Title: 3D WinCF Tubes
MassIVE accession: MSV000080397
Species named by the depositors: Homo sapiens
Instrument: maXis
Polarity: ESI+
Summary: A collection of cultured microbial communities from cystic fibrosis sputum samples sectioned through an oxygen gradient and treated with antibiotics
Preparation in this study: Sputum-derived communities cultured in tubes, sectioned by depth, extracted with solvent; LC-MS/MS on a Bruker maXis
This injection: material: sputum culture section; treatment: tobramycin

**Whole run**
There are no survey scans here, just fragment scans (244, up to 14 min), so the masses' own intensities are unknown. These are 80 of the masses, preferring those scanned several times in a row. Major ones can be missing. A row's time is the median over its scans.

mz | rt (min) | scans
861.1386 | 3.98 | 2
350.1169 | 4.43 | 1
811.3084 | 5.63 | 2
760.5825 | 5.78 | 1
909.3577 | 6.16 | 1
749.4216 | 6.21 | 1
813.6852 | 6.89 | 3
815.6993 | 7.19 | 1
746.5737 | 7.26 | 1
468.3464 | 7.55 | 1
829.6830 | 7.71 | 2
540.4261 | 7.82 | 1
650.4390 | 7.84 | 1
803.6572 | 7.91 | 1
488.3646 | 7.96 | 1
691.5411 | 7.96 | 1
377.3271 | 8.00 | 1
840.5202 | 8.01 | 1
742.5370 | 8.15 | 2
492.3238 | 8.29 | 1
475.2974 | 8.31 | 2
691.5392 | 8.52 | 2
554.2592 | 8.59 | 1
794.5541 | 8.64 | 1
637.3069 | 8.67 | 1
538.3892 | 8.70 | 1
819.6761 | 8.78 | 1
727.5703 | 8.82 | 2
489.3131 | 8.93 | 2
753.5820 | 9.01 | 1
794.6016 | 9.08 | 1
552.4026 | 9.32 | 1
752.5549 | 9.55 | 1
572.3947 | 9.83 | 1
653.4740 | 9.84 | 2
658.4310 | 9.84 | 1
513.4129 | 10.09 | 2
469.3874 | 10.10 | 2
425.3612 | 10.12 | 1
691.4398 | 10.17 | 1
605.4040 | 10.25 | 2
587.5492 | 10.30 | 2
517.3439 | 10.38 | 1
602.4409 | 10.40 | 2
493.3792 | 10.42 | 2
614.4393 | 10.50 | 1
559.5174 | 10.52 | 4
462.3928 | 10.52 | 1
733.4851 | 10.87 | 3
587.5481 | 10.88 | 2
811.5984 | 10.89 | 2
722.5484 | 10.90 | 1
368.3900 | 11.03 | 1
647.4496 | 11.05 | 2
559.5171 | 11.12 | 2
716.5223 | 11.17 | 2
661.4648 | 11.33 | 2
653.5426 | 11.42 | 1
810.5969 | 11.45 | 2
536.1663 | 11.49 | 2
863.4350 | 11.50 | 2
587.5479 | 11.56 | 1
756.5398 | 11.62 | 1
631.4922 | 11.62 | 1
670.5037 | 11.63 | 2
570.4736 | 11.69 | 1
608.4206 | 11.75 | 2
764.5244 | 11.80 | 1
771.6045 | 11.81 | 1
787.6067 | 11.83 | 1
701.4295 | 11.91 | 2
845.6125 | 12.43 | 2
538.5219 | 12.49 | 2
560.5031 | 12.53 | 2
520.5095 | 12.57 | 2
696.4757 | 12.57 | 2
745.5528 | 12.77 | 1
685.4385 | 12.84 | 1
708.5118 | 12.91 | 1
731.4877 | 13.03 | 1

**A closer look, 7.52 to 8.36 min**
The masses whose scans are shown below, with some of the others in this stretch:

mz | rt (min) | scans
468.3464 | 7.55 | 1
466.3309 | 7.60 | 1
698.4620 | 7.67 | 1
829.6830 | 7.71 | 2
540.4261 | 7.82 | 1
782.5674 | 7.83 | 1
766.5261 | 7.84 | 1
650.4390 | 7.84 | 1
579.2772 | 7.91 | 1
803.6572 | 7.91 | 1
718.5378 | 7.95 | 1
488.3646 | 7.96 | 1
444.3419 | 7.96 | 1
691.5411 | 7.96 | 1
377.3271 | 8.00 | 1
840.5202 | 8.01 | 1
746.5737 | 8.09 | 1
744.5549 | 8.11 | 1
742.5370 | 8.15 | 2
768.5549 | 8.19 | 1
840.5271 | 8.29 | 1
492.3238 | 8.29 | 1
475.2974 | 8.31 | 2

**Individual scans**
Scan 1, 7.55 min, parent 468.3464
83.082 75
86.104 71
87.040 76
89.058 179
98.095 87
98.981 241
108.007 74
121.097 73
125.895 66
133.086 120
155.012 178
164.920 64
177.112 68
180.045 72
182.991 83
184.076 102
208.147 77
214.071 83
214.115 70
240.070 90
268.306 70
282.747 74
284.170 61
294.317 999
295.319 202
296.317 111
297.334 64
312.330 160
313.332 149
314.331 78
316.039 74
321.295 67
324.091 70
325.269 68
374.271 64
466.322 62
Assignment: A weak lead: LPE O-18:0, C23H50NO6P, [M+H]+. This scan alone may not settle the call. Estimated probability 0.53.
Peak formulas, by exact mass: m/z 98.095 C6H12N+; m/z 294.317 C20H40N+

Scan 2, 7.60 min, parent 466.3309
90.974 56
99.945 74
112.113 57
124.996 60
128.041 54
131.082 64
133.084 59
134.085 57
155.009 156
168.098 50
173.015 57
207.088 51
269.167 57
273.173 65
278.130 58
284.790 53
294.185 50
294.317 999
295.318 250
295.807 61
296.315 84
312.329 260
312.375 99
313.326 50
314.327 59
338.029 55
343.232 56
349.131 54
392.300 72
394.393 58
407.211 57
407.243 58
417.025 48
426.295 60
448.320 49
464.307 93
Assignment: Best ion formula, uncertain: C23H49NO6P+. Estimated probability 0.81.
Peak formulas, by exact mass: m/z 155.009 C3H8O5P+; m/z 294.317 C20H40N+ (loss of C3H9O6P); m/z 426.295 C20H45NO6P+ (loss of C3H4); m/z 448.320 C23H47NO5P+ (loss of H2O)

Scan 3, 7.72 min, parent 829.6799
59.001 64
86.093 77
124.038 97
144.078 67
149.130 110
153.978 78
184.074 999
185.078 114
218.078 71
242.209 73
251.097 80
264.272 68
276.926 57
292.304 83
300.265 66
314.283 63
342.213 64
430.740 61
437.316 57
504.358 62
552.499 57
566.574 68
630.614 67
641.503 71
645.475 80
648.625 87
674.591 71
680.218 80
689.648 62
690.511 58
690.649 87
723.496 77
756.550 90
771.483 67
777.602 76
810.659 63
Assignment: Best ion formula, uncertain: C47H94N2O7P+. Estimated probability 0.74.
Peak formulas, by exact mass: m/z 124.038 C6H6NO2+; m/z 218.078 C5H17NO6P+; m/z 242.209 C14H28NO2+; m/z 314.283 C22H36N+; m/z 552.499 C34H66NO4+; m/z 630.614 C42H80NO2+ (loss of C5H14NO5P); m/z 648.625 C42H82NO3+ (loss of C5H12NO4P); m/z 690.649 C41H89NO4P+ (loss of C6H5NO3)

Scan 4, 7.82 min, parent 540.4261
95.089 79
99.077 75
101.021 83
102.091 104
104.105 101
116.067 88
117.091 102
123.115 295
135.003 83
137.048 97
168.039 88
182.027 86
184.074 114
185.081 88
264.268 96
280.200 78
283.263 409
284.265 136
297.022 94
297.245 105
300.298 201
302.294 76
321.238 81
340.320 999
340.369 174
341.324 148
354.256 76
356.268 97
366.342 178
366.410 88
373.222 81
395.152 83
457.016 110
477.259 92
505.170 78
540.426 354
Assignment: Best ion formula, uncertain: C31H58NO6+. This scan alone may not settle the call. Estimated probability 0.82.
Peak formulas, by exact mass: m/z 102.091 C5H12NO+; m/z 117.091 C6H13O2+; m/z 185.081 C9H13O4+; m/z 264.268 C18H34N+; m/z 283.263 C18H35O2+; m/z 340.320 C21H42NO2+; m/z 366.410 C25H52N+ (loss of C6H6O6); m/z 540.426 precursor

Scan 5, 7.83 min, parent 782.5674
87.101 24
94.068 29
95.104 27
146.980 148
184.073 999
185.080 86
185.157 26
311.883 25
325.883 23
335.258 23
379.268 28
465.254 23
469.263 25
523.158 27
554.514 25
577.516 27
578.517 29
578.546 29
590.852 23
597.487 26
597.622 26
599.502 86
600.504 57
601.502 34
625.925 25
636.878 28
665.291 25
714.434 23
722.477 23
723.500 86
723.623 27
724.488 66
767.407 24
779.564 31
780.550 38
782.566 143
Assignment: A weak lead: PC 36:4, C44H80NO8P, [M+H]+. Estimated probability 0.65.
Peak formulas, by exact mass: m/z 185.080 C9H13O4+; m/z 599.502 C39H67O4+ (loss of C5H14NO4P); m/z 724.488 C40H71NO8P+ (loss of C4H10); m/z 782.566 precursor

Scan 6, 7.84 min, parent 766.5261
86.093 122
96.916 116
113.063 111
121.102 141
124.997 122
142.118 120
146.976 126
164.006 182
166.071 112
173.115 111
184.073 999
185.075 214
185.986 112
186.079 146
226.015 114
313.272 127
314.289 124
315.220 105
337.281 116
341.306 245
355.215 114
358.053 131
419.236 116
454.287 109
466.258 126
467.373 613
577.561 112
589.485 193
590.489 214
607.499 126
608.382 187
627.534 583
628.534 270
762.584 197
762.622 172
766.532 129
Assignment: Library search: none. Formula: undetermined. Precursor loses C6H8O6 to 590.489. Fragments with one fitting formula: 121.102 C9H13+.

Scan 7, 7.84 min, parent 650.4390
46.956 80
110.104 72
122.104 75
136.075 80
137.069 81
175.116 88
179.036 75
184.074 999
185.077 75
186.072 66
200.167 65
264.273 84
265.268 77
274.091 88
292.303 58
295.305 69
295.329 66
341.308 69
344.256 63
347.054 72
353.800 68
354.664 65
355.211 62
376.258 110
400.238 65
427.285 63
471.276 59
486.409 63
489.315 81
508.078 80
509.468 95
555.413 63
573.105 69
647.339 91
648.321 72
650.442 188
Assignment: Likely the lipid PC 25:1;O (C33H64NO9P, [M+H]+). Estimated probability 0.74.
Peak formulas, by exact mass: m/z 136.075 C8H10NO+; m/z 344.256 C22H34NO2+; m/z 355.211 C19H31O6+; m/z 376.258 C19H39NO4P+; m/z 486.409 C28H57NO3P+ (loss of C5H8O6); m/z 489.315 C22H50O9P+ (loss of C11H15N); m/z 555.413 C32H60O5P+ (loss of CH5NO4); m/z 650.442 precursor

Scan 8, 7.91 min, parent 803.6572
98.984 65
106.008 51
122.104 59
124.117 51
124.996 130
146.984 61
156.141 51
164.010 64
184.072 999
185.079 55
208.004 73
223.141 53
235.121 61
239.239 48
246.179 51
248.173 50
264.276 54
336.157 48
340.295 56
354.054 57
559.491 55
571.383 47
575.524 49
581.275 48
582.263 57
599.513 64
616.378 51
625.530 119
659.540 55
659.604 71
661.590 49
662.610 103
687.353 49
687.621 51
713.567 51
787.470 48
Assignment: Best ion formula, uncertain: C45H92N2O7P+.
Peak formulas, by exact mass: m/z 98.984 H4O4P+; m/z 124.996 C4HN2O3+; m/z 146.984 C4H4O4P+; m/z 164.010 C4H7NO4P+; m/z 185.079 C9H13O4+; m/z 599.513 C36H72O4P+; m/z 659.540 C38H76O6P+ (loss of C7H16N2O)

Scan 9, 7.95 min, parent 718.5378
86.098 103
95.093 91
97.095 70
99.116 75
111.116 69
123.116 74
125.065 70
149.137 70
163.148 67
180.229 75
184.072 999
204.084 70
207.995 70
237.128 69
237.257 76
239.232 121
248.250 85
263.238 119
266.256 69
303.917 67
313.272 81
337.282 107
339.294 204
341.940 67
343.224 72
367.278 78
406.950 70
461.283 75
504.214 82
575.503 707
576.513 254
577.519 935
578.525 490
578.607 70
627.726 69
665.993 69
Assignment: Ion formula C39H77NO8P+; adduct and structure open. Estimated probability 0.98.
Peak formulas, by exact mass: m/z 99.116 C7H15+; m/z 111.116 C8H15+; m/z 123.116 C9H15+; m/z 163.148 C12H19+; m/z 237.128 C17H17O+; m/z 237.257 C17H33+; m/z 263.238 C18H31O+; m/z 313.272 C19H37O3+; m/z 575.503 C37H67O4+; m/z 577.519 C37H69O4+ (loss of C2H8NO4P); m/z 578.525 C33H73NO4P+ (loss of C6H4O4)

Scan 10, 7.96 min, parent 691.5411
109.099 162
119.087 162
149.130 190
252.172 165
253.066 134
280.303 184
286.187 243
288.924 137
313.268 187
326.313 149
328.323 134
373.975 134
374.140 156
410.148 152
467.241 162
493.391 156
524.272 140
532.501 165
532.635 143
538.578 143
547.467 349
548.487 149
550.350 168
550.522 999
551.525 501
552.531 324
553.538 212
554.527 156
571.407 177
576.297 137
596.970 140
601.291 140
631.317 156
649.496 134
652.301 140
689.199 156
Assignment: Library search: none. Formula: undetermined. Precursor loses C3H6 to 649.496, C2H8NO4P to 550.522.

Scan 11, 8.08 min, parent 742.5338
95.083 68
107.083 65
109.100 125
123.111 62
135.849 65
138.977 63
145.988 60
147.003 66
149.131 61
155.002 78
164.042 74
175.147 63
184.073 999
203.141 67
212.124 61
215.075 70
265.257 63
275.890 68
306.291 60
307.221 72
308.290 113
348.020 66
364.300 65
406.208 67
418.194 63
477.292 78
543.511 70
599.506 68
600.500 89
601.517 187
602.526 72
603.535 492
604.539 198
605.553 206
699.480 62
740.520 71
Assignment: Best ion formula, uncertain: C41H77NO8P+. Estimated probability 0.81. Likely class: Glycerophospholipids.
Peak formulas, by exact mass: m/z 109.100 C8H13+; m/z 149.131 C11H17+; m/z 175.147 C13H19+; m/z 203.141 C14H19O+; m/z 364.300 C26H38N+; m/z 418.194 C19H33NO7P+; m/z 477.292 C24H46O7P+; m/z 543.511 C37H67O2+ (loss of C4H10NO6P); m/z 599.506 C39H67O4+; m/z 601.517 C39H69O4+ (loss of C2H8NO4P); m/z 602.526 C35H73NO4P+ (loss of C6H4O4); m/z 603.535 C39H71O4+ (loss of C2H6NO4P); m/z 605.553 C39H73O4+ (loss of C2H4NO4P)

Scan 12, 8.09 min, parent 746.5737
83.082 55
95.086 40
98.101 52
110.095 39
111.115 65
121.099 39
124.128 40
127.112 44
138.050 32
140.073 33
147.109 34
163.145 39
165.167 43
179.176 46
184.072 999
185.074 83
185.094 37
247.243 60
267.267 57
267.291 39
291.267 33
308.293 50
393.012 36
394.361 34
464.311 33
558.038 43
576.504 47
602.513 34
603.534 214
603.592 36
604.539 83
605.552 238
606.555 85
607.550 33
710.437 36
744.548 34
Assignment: Best ion formula, uncertain: C41H81NO8P+. Estimated probability 0.74. Likely class: Glycerophospholipids.
Peak formulas, by exact mass: m/z 127.112 C8H15O+; m/z 247.243 C18H31+; m/z 267.267 C18H35O+; m/z 308.293 C20H38NO+; m/z 603.534 C39H71O4+; m/z 605.552 C39H73O4+ (loss of C2H8NO4P)

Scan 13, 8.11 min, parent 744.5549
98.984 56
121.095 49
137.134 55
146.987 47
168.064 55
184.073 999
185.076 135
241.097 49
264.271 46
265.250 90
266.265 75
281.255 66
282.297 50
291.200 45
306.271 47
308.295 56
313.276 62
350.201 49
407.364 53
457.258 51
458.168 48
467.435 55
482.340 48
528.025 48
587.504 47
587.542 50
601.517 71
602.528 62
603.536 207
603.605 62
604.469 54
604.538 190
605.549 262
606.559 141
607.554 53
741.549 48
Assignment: Ion formula C41H79NO8P+; adduct and structure open. Estimated probability 0.96. Likely class: Glycerophospholipids.
Peak formulas, by exact mass: m/z 98.984 H4O4P+; m/z 168.064 C8H10NO3+; m/z 241.097 C12H18O3P+; m/z 265.250 C18H33O+; m/z 308.295 C20H38NO+; m/z 482.340 C27H49NO4P+; m/z 587.504 C38H67O4+; m/z 587.542 C39H71O3+ (loss of C2H8NO5P); m/z 601.517 C39H69O4+; m/z 603.536 C39H71O4+ (loss of C2H8NO4P); m/z 604.469 C33H67NO6P+ (loss of C8H12O2); m/z 604.538 C35H75NO4P+ (loss of C6H4O4); m/z 605.549 C39H73O4+ (loss of C2H6NO4P)

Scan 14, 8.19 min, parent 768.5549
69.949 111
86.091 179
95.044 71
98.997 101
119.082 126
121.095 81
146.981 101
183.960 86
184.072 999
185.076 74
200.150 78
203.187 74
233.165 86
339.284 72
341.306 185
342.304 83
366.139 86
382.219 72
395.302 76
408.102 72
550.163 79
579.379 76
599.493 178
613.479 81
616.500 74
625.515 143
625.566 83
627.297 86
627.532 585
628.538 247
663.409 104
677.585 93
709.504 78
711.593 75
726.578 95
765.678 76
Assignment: Ion formula C43H79NO8P+; adduct and structure open. Estimated probability 0.98. Likely class: Glycerophospholipids.
Peak formulas, by exact mass: m/z 341.306 C21H41O3+; m/z 579.379 C33H56O6P+ (loss of C10H23NO2); m/z 627.532 C41H71O4+ (loss of C2H8NO4P)

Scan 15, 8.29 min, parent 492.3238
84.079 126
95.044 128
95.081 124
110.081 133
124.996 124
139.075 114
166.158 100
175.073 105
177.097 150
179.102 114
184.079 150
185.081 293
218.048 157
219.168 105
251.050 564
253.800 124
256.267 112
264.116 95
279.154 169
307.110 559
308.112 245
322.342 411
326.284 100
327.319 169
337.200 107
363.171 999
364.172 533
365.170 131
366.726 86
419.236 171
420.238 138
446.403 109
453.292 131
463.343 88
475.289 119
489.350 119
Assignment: Best ion formula, uncertain: C28H47NO4P+. This ion alone may not settle the call.

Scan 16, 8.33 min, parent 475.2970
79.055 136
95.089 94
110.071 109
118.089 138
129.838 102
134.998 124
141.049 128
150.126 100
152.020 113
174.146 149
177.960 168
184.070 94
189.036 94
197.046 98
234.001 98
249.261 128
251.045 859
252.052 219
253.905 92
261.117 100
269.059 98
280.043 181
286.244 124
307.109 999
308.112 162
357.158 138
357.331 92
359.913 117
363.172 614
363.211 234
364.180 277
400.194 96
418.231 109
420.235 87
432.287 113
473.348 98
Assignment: Best ion formula, uncertain: C28H44O4P+. Estimated probability 0.61.
Ranked candidates for C28H43O4P [M+H]+: 0.29 CC(C)(C)CC(C)(C)c1ccc(OP(=O)(O)Oc2ccc(C(C)(C)CC(C)(C)C)cc2)cc1; 0.08 bis(2,4-ditert-butylphenyl) hydrogen phosphate, CC(C)(C)c1ccc(OP(=O)(O)Oc2ccc(C(C)(C)C)cc2C(C)(C)C)c(C(C)(C)C)c1; 0.06 bis(4-octylphenyl) hydrogen phosphate, CCCCCCCCc1ccc(OP(=O)(O)Oc2ccc(CCCCCCCC)cc2)cc1; 0.57 none of these
Peak formulas, by exact mass: m/z 79.055 C6H7+; m/z 251.045 C12H12O4P+; m/z 307.109 C16H20O4P+ (loss of C12H24); m/z 363.172 C20H28O4P+ (loss of C8H16)

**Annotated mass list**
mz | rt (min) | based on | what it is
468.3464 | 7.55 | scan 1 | tentatively LPE O-18:0, C23H50NO6P [M+H]+
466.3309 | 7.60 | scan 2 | tentatively C23H49NO6P+
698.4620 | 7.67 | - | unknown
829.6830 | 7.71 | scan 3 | tentatively C47H94N2O7P+
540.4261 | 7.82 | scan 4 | tentatively C31H58NO6+
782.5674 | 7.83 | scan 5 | tentatively PC 36:4, C44H80NO8P [M+H]+
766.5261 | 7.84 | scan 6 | unknown
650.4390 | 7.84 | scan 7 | likely PC 25:1;O, C33H64NO9P [M+H]+
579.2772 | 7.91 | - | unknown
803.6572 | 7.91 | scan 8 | tentatively C45H92N2O7P+
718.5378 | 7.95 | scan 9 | C39H77NO8P+
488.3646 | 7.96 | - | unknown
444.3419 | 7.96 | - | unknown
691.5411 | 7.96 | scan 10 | unknown
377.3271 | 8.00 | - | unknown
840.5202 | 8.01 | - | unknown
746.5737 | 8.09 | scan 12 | tentatively C41H81NO8P+
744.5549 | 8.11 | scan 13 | C41H79NO8P+
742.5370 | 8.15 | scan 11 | tentatively C41H77NO8P+
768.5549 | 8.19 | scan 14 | C43H79NO8P+
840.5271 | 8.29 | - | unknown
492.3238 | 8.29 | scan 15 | tentatively C28H47NO4P+
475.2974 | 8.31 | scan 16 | tentatively C28H44O4P+